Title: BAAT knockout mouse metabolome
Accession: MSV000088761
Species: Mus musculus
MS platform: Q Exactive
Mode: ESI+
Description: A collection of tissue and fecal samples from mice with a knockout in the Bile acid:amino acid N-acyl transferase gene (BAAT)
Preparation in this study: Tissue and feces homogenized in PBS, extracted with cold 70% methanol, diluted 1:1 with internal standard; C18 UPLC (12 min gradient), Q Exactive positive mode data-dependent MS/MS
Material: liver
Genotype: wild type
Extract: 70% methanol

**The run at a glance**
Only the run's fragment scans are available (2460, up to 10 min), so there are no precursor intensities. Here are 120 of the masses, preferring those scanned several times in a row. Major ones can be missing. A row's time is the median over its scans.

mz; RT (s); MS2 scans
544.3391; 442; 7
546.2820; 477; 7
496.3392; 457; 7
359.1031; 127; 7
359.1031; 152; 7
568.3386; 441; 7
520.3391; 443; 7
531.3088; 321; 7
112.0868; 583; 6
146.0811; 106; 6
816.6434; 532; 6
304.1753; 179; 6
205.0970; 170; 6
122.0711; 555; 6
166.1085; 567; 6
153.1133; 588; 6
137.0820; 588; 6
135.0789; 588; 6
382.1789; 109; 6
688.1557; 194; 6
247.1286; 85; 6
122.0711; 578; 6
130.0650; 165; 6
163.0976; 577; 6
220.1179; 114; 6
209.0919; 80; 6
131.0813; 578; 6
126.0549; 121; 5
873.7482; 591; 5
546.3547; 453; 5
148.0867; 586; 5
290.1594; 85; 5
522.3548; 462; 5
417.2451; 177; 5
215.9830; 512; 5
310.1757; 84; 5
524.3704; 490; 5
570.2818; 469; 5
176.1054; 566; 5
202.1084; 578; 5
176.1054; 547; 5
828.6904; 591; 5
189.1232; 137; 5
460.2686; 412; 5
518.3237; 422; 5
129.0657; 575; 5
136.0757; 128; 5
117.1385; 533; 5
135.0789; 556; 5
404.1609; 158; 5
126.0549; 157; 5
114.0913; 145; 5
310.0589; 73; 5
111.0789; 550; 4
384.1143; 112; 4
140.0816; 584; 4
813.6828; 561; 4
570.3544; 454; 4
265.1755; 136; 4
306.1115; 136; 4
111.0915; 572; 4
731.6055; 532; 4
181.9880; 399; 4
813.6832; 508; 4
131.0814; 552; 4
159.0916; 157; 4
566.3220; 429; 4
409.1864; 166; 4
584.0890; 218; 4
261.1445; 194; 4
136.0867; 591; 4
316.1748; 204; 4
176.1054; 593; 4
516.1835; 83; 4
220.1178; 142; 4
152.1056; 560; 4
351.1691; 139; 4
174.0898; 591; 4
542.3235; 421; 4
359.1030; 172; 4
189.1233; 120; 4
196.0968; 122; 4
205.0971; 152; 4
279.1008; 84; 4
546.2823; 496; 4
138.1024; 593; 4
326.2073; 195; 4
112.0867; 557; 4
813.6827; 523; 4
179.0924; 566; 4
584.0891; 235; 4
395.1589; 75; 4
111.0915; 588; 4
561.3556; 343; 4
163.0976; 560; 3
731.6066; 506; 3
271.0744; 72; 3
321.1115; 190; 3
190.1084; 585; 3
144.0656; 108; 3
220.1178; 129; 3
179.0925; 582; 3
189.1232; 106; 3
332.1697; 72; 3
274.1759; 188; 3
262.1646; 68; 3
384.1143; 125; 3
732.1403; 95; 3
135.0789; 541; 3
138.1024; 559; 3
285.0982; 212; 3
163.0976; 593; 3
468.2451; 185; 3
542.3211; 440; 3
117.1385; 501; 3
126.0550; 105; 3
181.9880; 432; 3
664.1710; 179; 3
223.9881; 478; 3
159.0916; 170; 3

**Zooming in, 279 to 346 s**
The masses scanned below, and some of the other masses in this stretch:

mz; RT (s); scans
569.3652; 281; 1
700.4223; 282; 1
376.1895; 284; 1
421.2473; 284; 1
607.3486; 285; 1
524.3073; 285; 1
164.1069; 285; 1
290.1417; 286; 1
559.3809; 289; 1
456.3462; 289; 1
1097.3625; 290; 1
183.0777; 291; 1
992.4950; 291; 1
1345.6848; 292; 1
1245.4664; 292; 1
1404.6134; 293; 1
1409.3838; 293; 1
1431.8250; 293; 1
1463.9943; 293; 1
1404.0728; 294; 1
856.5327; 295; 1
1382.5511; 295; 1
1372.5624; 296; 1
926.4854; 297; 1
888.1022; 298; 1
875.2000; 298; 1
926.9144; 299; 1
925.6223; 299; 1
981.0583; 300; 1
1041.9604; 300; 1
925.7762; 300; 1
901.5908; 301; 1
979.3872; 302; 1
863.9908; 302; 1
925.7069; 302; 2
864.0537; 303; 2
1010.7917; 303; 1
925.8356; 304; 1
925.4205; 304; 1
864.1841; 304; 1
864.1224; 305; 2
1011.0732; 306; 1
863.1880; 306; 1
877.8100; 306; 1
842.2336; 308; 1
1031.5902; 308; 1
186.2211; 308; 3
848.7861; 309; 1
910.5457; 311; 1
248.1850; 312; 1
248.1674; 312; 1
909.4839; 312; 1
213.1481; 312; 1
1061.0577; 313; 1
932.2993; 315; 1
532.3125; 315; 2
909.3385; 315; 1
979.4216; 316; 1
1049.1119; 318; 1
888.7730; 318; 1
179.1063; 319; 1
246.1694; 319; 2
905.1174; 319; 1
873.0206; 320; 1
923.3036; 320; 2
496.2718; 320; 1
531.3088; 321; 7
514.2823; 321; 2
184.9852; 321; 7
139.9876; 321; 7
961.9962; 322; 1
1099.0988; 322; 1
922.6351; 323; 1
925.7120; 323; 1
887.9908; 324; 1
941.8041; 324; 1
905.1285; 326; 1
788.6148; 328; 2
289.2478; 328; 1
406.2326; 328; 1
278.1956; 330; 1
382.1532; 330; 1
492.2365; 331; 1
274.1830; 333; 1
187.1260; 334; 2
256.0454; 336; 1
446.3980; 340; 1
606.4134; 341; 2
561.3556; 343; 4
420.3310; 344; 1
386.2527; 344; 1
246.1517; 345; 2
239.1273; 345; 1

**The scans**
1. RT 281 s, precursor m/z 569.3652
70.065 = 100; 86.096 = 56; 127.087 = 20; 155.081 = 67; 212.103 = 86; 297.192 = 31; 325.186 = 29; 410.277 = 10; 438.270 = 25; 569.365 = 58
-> Likely formula C27H48N6O7 ([M+H]+, ion C27H49N6O7+).
Peak formulas, by exact mass:
- m/z 70.065 C4H8N+
- m/z 86.096 C5H12N+
- m/z 127.087 C6H11N2O+
- m/z 155.081 C7H11N2O2+
- m/z 212.103 C9H14N3O3+
- m/z 297.192 C14H25N4O3+
- m/z 325.186 C15H25N4O4+
- m/z 438.270 C21H36N5O5+
- m/z 569.365 C27H49N6O7+ (precursor)

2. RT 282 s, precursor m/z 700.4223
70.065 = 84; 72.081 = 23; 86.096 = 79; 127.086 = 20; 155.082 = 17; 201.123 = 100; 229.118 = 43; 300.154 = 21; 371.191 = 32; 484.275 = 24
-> Likely formula C32H57N7O10 ([M+H]+, ion C32H58N7O10+).
Peak formulas, by exact mass:
- m/z 70.065 C4H8N+
- m/z 72.081 C4H10N+
- m/z 86.096 C5H12N+
- m/z 127.086 C6H11N2O+
- m/z 155.082 C7H11N2O2+
- m/z 201.123 C9H17N2O3+
- m/z 229.118 C10H17N2O4+
- m/z 300.154 C13H22N3O5+
- m/z 484.275 C22H38N5O7+

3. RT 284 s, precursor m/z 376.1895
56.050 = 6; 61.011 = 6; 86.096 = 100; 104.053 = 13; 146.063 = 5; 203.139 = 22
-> Likely formula C16H29N3O5S ([M+H]+, ion C16H30N3O5S+). Likely class: Carboxylic acids and derivatives.
Peak formulas, by exact mass:
- m/z 56.050 C3H6N+
- m/z 61.011 C2H5S+
- m/z 86.096 C5H12N+
- m/z 104.053 C4H10NS+
- m/z 146.063 C6H12NOS+
- m/z 203.139 C9H19N2O3+
Ranked candidates for C16H29N3O5S [M+H]+:
- CSCCC(NC(C)=O)C(=O)NC(CC(C)C)C(=O)NC(C)C(=O)O (in silico) 0.10
- COC(=O)CNC(=O)C(CC(C)C)NC(=O)C(CCSC)NC(C)=O (in silico) 0.04
- not listed 0.86

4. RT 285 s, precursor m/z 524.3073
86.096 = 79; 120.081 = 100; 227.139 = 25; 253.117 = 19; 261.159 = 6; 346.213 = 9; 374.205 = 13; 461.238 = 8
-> Low-mass fragments fit 120.081 C8H10N+, 86.096 C5H12N+. Often a marker: 120.081 (phenylalanine immonium), 86.096 (leucine or isoleucine immonium); isomers are possible. No formula scored well. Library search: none.

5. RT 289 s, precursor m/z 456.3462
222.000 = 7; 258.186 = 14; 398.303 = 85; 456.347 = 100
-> Ion formula probably C29H46NO3+.
Peak formulas, by exact mass:
- m/z 258.186 C17H24NO+
- m/z 398.303 C26H40NO2+ (C3H6O lost)
- m/z 456.347 C29H46NO3+ (precursor)

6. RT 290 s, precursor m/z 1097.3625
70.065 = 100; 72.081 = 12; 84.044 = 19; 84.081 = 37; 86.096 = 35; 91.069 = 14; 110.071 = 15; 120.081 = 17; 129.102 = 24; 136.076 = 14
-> Low-mass fragments fit 136.076 C8H10NO+, 129.102 C6H13N2O+, 120.081 C8H10N+, 110.071 C5H8N3+, 86.096 C5H12N+, 84.081 C5H10N+, 84.044 C4H6NO+, 72.081 C4H10N+, 70.065 C4H8N+. Often a marker: 120.081 (phenylalanine immonium), 86.096 (leucine or isoleucine immonium), 84.081 (lysine or pipecolate immonium); isomers are possible. No formula scored well. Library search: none.

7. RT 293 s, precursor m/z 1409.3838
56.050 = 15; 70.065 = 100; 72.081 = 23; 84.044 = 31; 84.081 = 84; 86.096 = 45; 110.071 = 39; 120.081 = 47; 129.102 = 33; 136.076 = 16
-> Low-mass fragments fit 136.076 C8H10NO+, 129.102 C6H13N2O+, 120.081 C8H10N+, 110.071 C5H8N3+, 86.096 C5H12N+, 84.081 C5H10N+, 84.044 C4H6NO+, 72.081 C4H10N+, 70.065 C4H8N+, 56.050 C3H6N+. Often a marker: 136.076 (tyrosine immonium), 120.081 (phenylalanine immonium), 110.071 (histidine immonium); isomers are possible. No formula scored well. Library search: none.

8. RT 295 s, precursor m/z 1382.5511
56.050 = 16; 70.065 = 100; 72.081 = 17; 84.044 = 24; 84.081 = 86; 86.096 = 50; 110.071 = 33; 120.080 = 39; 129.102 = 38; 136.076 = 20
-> Low-mass fragments fit 136.076 C8H10NO+, 129.102 C6H13N2O+, 120.080 C8H10N+, 110.071 C5H8N3+, 86.096 C5H12N+, 84.081 C5H10N+, 84.044 C4H6NO+, 72.081 C4H10N+, 70.065 C4H8N+, 56.050 C3H6N+. Often a marker: 136.076 (tyrosine immonium), 120.080 (phenylalanine immonium), 110.071 (histidine immonium); isomers are possible. No formula scored well. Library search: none.

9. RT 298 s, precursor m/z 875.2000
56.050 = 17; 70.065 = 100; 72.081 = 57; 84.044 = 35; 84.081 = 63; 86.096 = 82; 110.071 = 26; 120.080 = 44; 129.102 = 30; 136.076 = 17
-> Low-mass fragments fit 136.076 C8H10NO+, 129.102 C6H13N2O+, 120.080 C8H10N+, 110.071 C5H8N3+, 86.096 C5H12N+, 84.081 C5H10N+, 84.044 C4H6NO+, 72.081 C4H10N+, 70.065 C4H8N+, 56.050 C3H6N+. Often a marker: 136.076 (tyrosine immonium), 120.080 (phenylalanine immonium), 110.071 (histidine immonium); isomers are possible. No formula scored well. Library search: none.

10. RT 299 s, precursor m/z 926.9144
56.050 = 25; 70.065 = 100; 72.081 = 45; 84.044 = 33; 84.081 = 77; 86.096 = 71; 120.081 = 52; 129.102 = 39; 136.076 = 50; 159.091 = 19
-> Low-mass fragments fit 159.091 C10H11N2+, 136.076 C8H10NO+, 129.102 C6H13N2O+, 120.081 C8H10N+, 86.096 C5H12N+, 84.081 C5H10N+, 84.044 C4H6NO+, 72.081 C4H10N+, 70.065 C4H8N+, 56.050 C3H6N+. Often a marker: 159.091 (tryptophan immonium), 136.076 (tyrosine immonium), 120.081 (phenylalanine immonium); isomers are possible. No formula scored well. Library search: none.

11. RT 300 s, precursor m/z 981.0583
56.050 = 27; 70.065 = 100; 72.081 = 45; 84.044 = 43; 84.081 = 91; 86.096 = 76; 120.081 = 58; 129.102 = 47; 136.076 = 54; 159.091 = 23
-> Low-mass fragments fit 159.091 C10H11N2+, 136.076 C8H10NO+, 129.102 C6H13N2O+, 120.081 C8H10N+, 86.096 C5H12N+, 84.081 C5H10N+, 84.044 C4H6NO+, 72.081 C4H10N+, 70.065 C4H8N+, 56.050 C3H6N+. Often a marker: 159.091 (tryptophan immonium), 136.076 (tyrosine immonium), 120.081 (phenylalanine immonium); isomers are possible. No formula scored well. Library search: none.

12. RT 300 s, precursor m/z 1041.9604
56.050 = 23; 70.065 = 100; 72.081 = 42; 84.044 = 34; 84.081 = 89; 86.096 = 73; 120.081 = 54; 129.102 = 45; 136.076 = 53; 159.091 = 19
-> Low-mass fragments fit 159.091 C10H11N2+, 136.076 C8H10NO+, 129.102 C6H13N2O+, 120.081 C8H10N+, 86.096 C5H12N+, 84.081 C5H10N+, 84.044 C4H6NO+, 72.081 C4H10N+, 70.065 C4H8N+, 56.050 C3H6N+. Often a marker: 159.091 (tryptophan immonium), 136.076 (tyrosine immonium), 120.081 (phenylalanine immonium); isomers are possible. No formula scored well. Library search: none.

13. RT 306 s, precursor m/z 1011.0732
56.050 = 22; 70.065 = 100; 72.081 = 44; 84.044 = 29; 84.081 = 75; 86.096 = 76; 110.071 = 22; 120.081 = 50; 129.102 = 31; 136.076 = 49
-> Low-mass fragments fit 136.076 C8H10NO+, 129.102 C6H13N2O+, 120.081 C8H10N+, 110.071 C5H8N3+, 86.096 C5H12N+, 84.081 C5H10N+, 84.044 C4H6NO+, 72.081 C4H10N+, 70.065 C4H8N+, 56.050 C3H6N+. Often a marker: 136.076 (tyrosine immonium), 120.081 (phenylalanine immonium), 110.071 (histidine immonium); isomers are possible. No formula scored well. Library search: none.

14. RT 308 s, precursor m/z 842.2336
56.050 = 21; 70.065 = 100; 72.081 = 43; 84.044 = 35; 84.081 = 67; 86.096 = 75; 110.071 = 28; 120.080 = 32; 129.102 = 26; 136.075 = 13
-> Low-mass fragments fit 136.075 C8H10NO+, 129.102 C6H13N2O+, 120.080 C8H10N+, 110.071 C5H8N3+, 86.096 C5H12N+, 84.081 C5H10N+, 84.044 C4H6NO+, 72.081 C4H10N+, 70.065 C4H8N+, 56.050 C3H6N+. Often a marker: 120.080 (phenylalanine immonium), 110.071 (histidine immonium), 86.096 (leucine or isoleucine immonium); isomers are possible. No formula scored well. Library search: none.

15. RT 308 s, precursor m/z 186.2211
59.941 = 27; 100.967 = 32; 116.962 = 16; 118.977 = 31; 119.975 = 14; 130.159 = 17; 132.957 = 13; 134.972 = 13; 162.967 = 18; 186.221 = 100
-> The ion is C12H28N+. Much of the strong signal is not assigned to this ion.

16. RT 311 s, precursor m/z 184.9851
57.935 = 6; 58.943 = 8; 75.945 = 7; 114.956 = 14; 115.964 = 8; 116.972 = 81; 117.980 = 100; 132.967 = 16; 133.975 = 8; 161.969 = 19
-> Likely inorganic or metal-containing ion.

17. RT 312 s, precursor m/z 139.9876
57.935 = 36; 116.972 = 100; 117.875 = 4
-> Likely inorganic or metal-containing ion. A better scan would help confirm this.

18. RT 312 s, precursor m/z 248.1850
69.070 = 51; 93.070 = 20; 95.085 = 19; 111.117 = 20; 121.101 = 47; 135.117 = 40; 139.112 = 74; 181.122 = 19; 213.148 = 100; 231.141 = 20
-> Likely formula C12H22O4 ([M+NH4]+, ion C12H26NO4+).
Peak formulas, by exact mass:
- m/z 69.070 C5H9+
- m/z 93.070 C7H9+
- m/z 95.085 C7H11+
- m/z 111.117 C8H15+
- m/z 121.101 C9H13+
- m/z 135.117 C10H15+
- m/z 139.112 C9H15O+
- m/z 181.122 C11H17O2+
- m/z 213.148 C12H21O3+ (H2O + NH3 lost)

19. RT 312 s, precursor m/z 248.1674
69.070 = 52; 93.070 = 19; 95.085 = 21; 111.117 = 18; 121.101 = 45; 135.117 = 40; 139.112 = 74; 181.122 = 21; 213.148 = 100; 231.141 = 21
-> Ion formula probably C12H26NO2S+. Another ion of the same compound would help confirm this.
Peak formulas, by exact mass:
- m/z 69.070 C5H9+
- m/z 93.070 C7H9+
- m/z 95.085 C7H11+
- m/z 111.117 C8H15+
- m/z 121.101 C9H13+
- m/z 135.117 C10H15+
- m/z 139.112 C9H15O+
- m/z 231.141 C12H23O2S+ (NH3 lost)

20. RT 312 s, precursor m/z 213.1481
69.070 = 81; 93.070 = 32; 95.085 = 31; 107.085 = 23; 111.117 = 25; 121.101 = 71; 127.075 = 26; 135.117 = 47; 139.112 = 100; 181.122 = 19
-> Appears at about the same time as scan 18, and the two masses fit one molecule, C12H22O4, as [M+NH4]+ there and [M+H-H2O]+ here. That would make the ion C12H21O3+.
Peak formulas, by exact mass:
- m/z 69.070 C5H9+
- m/z 93.070 C7H9+
- m/z 95.085 C7H11+
- m/z 107.085 C8H11+
- m/z 111.117 C8H15+
- m/z 121.101 C9H13+ (C3H8O3 lost)
- m/z 135.117 C10H15+ (C2H6O3 lost)
- m/z 139.112 C9H15O+ (C3H6O2 lost)
- m/z 181.122 C11H17O2+ (CH4O lost)

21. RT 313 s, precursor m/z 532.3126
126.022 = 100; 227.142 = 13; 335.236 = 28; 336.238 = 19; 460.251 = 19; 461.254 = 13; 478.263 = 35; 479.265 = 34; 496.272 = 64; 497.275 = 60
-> Likely formula C26H43NO7S ([M+NH4]+, ion C26H47N2O7S+). The selected precursor is its M+1 isotope peak.

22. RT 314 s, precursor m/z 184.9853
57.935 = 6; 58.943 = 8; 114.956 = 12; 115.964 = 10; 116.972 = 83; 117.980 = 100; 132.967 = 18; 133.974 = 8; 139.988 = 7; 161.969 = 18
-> Likely inorganic or metal-containing ion.

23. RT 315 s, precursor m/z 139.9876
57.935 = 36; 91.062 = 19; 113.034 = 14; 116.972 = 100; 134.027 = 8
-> Likely inorganic or metal-containing ion. A better scan would help confirm this.

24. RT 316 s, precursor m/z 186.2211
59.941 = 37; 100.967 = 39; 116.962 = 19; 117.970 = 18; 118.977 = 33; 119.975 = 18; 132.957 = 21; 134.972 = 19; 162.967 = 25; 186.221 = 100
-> The ion is C12H28N+. Much of the strong signal is not assigned to this ion.

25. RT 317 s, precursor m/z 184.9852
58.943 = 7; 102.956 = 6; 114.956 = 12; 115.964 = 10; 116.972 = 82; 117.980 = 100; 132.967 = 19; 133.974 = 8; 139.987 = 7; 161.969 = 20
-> Likely inorganic or metal-containing ion.

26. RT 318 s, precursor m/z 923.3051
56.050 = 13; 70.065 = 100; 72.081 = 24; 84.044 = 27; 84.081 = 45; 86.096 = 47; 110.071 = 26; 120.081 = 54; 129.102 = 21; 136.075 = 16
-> Ion formula probably C45H51N2O19+. Another ion of the same compound would help confirm this.
Peak formulas, by exact mass:
- m/z 56.050 C3H6N+
- m/z 70.065 C4H8N+
- m/z 72.081 C4H10N+
- m/z 84.044 C4H6NO+
- m/z 84.081 C5H10N+
- m/z 86.096 C5H12N+
- m/z 120.081 C8H10N+
- m/z 129.102 C6H13N2O+
- m/z 136.075 C8H10NO+

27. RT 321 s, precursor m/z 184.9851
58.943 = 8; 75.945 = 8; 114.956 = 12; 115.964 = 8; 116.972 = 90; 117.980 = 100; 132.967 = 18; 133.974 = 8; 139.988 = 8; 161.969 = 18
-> Likely inorganic or metal-containing ion.

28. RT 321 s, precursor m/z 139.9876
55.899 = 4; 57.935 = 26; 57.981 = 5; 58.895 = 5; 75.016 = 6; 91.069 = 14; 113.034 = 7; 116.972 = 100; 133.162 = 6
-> Likely inorganic or metal-containing ion.

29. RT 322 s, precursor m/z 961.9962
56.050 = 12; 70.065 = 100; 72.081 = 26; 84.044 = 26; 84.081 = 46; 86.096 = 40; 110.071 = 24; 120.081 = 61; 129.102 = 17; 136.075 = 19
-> Low-mass fragments fit 136.075 C8H10NO+, 129.102 C6H13N2O+, 120.081 C8H10N+, 110.071 C5H8N3+, 86.096 C5H12N+, 84.081 C5H10N+, 84.044 C4H6NO+, 72.081 C4H10N+, 70.065 C4H8N+, 56.050 C3H6N+. Often a marker: 136.075 (tyrosine immonium), 120.081 (phenylalanine immonium), 110.071 (histidine immonium); isomers are possible. No formula scored well. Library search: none.

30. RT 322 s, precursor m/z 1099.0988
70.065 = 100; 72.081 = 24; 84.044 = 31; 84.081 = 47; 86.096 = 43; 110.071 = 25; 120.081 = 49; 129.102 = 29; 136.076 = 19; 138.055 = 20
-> Low-mass fragments fit 138.055 C7H8NO2+, 136.076 C8H10NO+, 129.102 C6H13N2O+, 120.081 C8H10N+, 110.071 C5H8N3+, 86.096 C5H12N+, 84.081 C5H10N+, 84.044 C4H6NO+, 72.081 C4H10N+, 70.065 C4H8N+. Often a marker: 136.076 (tyrosine immonium), 120.081 (phenylalanine immonium), 110.071 (histidine immonium); isomers are possible. No formula scored well. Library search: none.

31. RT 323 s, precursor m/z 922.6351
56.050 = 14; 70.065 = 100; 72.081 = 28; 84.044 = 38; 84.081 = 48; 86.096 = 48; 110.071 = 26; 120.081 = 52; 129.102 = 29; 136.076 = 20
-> Low-mass fragments fit 136.076 C8H10NO+, 129.102 C6H13N2O+, 120.081 C8H10N+, 110.071 C5H8N3+, 86.096 C5H12N+, 84.081 C5H10N+, 84.044 C4H6NO+, 72.081 C4H10N+, 70.065 C4H8N+, 56.050 C3H6N+. Often a marker: 136.076 (tyrosine immonium), 120.081 (phenylalanine immonium), 110.071 (histidine immonium); isomers are possible. No formula scored well. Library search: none.

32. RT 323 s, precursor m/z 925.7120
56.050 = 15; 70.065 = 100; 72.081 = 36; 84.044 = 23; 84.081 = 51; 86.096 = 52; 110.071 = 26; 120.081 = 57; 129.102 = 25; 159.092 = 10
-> Low-mass fragments fit 159.092 C10H11N2+, 129.102 C6H13N2O+, 120.081 C8H10N+, 110.071 C5H8N3+, 86.096 C5H12N+, 84.081 C5H10N+, 84.044 C4H6NO+, 72.081 C4H10N+, 70.065 C4H8N+, 56.050 C3H6N+. Often a marker: 120.081 (phenylalanine immonium), 110.071 (histidine immonium), 86.096 (leucine or isoleucine immonium); isomers are possible. No formula scored well. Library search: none.

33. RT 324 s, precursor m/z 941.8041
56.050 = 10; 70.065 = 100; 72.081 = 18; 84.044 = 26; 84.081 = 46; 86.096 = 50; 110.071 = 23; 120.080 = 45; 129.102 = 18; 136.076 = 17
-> Low-mass fragments fit 136.076 C8H10NO+, 129.102 C6H13N2O+, 120.080 C8H10N+, 86.096 C5H12N+, 84.081 C5H10N+, 84.044 C4H6NO+, 72.081 C4H10N+, 70.065 C4H8N+, 56.050 C3H6N+. Often a marker: 136.076 (tyrosine immonium), 120.080 (phenylalanine immonium), 86.096 (leucine or isoleucine immonium); isomers are possible. No formula scored well. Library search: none.

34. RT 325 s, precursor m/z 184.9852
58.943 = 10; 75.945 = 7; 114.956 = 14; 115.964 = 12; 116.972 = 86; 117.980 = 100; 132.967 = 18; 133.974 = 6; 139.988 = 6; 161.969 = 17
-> Likely inorganic or metal-containing ion.

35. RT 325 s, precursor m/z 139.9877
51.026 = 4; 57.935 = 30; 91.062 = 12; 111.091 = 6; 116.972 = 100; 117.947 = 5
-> Likely inorganic or metal-containing ion. A better scan would help confirm this.

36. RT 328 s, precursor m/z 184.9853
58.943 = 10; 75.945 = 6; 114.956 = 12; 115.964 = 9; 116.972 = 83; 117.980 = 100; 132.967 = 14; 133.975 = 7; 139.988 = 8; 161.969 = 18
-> Likely inorganic or metal-containing ion.

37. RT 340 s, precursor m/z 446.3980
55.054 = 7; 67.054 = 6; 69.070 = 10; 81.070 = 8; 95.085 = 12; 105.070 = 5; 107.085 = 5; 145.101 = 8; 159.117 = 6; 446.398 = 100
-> Ion formula probably C29H52NO2+.
Peak formulas, by exact mass:
- m/z 55.054 C4H7+
- m/z 67.054 C5H7+
- m/z 69.070 C5H9+
- m/z 81.070 C6H9+
- m/z 95.085 C7H11+
- m/z 105.070 C8H9+
- m/z 107.085 C8H11+
- m/z 145.101 C11H13+
- m/z 159.117 C12H15+
- m/z 446.398 C29H52NO2+ (precursor)

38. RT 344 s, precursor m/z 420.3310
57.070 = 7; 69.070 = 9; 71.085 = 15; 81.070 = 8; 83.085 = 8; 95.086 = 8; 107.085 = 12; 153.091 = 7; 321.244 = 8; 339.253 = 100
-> The ion is C22H46NO6+.
Peak formulas, by exact mass:
- m/z 57.070 C4H9+
- m/z 69.070 C5H9+
- m/z 71.085 C5H11+
- m/z 81.070 C6H9+
- m/z 83.085 C6H11+
- m/z 95.086 C7H11+
- m/z 107.085 C8H11+
- m/z 153.091 C9H13O2+
- m/z 339.253 C20H35O4+

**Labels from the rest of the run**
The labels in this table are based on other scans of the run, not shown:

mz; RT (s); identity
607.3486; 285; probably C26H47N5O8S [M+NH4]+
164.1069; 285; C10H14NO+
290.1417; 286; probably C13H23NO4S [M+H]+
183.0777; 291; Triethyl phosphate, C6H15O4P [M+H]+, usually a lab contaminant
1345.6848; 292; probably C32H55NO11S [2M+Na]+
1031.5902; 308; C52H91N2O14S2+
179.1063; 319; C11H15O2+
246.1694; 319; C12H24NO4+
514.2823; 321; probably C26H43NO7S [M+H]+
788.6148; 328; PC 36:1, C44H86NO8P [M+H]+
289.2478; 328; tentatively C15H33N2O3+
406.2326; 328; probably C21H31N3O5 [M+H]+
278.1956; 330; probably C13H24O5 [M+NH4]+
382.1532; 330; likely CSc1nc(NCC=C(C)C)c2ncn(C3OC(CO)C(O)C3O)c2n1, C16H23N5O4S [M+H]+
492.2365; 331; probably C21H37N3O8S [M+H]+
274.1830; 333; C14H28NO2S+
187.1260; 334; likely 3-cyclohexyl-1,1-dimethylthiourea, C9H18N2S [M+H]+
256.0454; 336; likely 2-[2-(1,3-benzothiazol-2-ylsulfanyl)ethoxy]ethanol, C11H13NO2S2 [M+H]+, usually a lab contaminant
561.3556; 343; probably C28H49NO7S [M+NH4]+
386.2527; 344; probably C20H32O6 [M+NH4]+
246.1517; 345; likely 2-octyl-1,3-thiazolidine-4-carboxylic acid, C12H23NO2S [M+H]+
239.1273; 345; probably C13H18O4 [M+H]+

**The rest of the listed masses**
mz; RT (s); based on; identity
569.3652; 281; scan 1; probably C27H48N6O7 [M+H]+
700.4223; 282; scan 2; probably C32H57N7O10 [M+H]+
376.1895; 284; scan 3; probably C16H29N3O5S [M+H]+
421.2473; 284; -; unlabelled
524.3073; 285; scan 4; unlabelled
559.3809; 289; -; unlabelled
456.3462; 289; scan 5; tentatively C29H46NO3+
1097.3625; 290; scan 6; unlabelled
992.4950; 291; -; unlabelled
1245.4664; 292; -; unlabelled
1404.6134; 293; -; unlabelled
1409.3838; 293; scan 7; unlabelled
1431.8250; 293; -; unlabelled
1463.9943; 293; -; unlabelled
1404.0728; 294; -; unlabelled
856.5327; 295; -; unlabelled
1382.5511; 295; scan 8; unlabelled
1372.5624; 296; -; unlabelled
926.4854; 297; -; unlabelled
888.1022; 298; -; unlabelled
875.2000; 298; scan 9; unlabelled
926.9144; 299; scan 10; unlabelled
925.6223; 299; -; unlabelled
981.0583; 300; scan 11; unlabelled
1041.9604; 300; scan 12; unlabelled
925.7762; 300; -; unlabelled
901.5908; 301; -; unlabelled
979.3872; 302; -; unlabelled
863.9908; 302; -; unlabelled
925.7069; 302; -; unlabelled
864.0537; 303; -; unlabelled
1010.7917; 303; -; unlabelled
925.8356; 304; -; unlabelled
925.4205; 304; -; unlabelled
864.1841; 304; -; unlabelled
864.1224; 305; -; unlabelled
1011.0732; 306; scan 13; unlabelled
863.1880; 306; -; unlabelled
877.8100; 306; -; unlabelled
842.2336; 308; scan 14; unlabelled
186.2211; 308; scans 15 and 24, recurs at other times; probably C12H28N+ (the spectrum may be mixed) (perhaps background, or a peak's tail)
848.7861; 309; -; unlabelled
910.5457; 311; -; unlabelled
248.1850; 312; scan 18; probably C12H22O4 [M+NH4]+
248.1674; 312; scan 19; tentatively C12H26NO2S+
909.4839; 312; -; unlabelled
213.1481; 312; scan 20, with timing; probably [M+H-H2O]+ of the molecule that gives 248.1850 (C12H22O4)
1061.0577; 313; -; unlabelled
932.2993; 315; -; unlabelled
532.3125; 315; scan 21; perhaps an isotope peak of C26H47N2O7S+
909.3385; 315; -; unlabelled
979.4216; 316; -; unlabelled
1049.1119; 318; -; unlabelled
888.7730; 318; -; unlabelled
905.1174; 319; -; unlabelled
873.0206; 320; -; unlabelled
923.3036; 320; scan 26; tentatively C45H51N2O19+
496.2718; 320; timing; probably [M+H-H2O]+ of the molecule that gives 514.2823 (C26H43NO7S)
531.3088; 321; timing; probably [M+NH4]+ of the molecule that gives 514.2823 (C26H43NO7S)
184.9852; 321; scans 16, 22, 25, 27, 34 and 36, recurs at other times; probably an inorganic or metal-containing ion (perhaps background, or a peak's tail)
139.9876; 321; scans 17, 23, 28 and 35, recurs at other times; probably an inorganic or metal-containing ion (perhaps background, or a peak's tail)
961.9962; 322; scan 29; unlabelled
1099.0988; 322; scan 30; unlabelled
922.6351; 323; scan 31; unlabelled
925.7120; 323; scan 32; unlabelled
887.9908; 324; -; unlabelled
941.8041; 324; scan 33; unlabelled
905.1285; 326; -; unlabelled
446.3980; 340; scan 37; tentatively C29H52NO2+
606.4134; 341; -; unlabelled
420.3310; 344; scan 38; C22H46NO6+

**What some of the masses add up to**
- At 312 s, 2 masses probably come from one molecule, C12H22O4: 248.1850 [M+NH4]+ and 213.1481 [M+H-H2O]+.
- At 321 s, 3 masses probably come from one molecule, C26H43NO7S: 514.2823 [M+H]+, 531.3088 [M+NH4]+ and 496.2718 [M+H-H2O]+.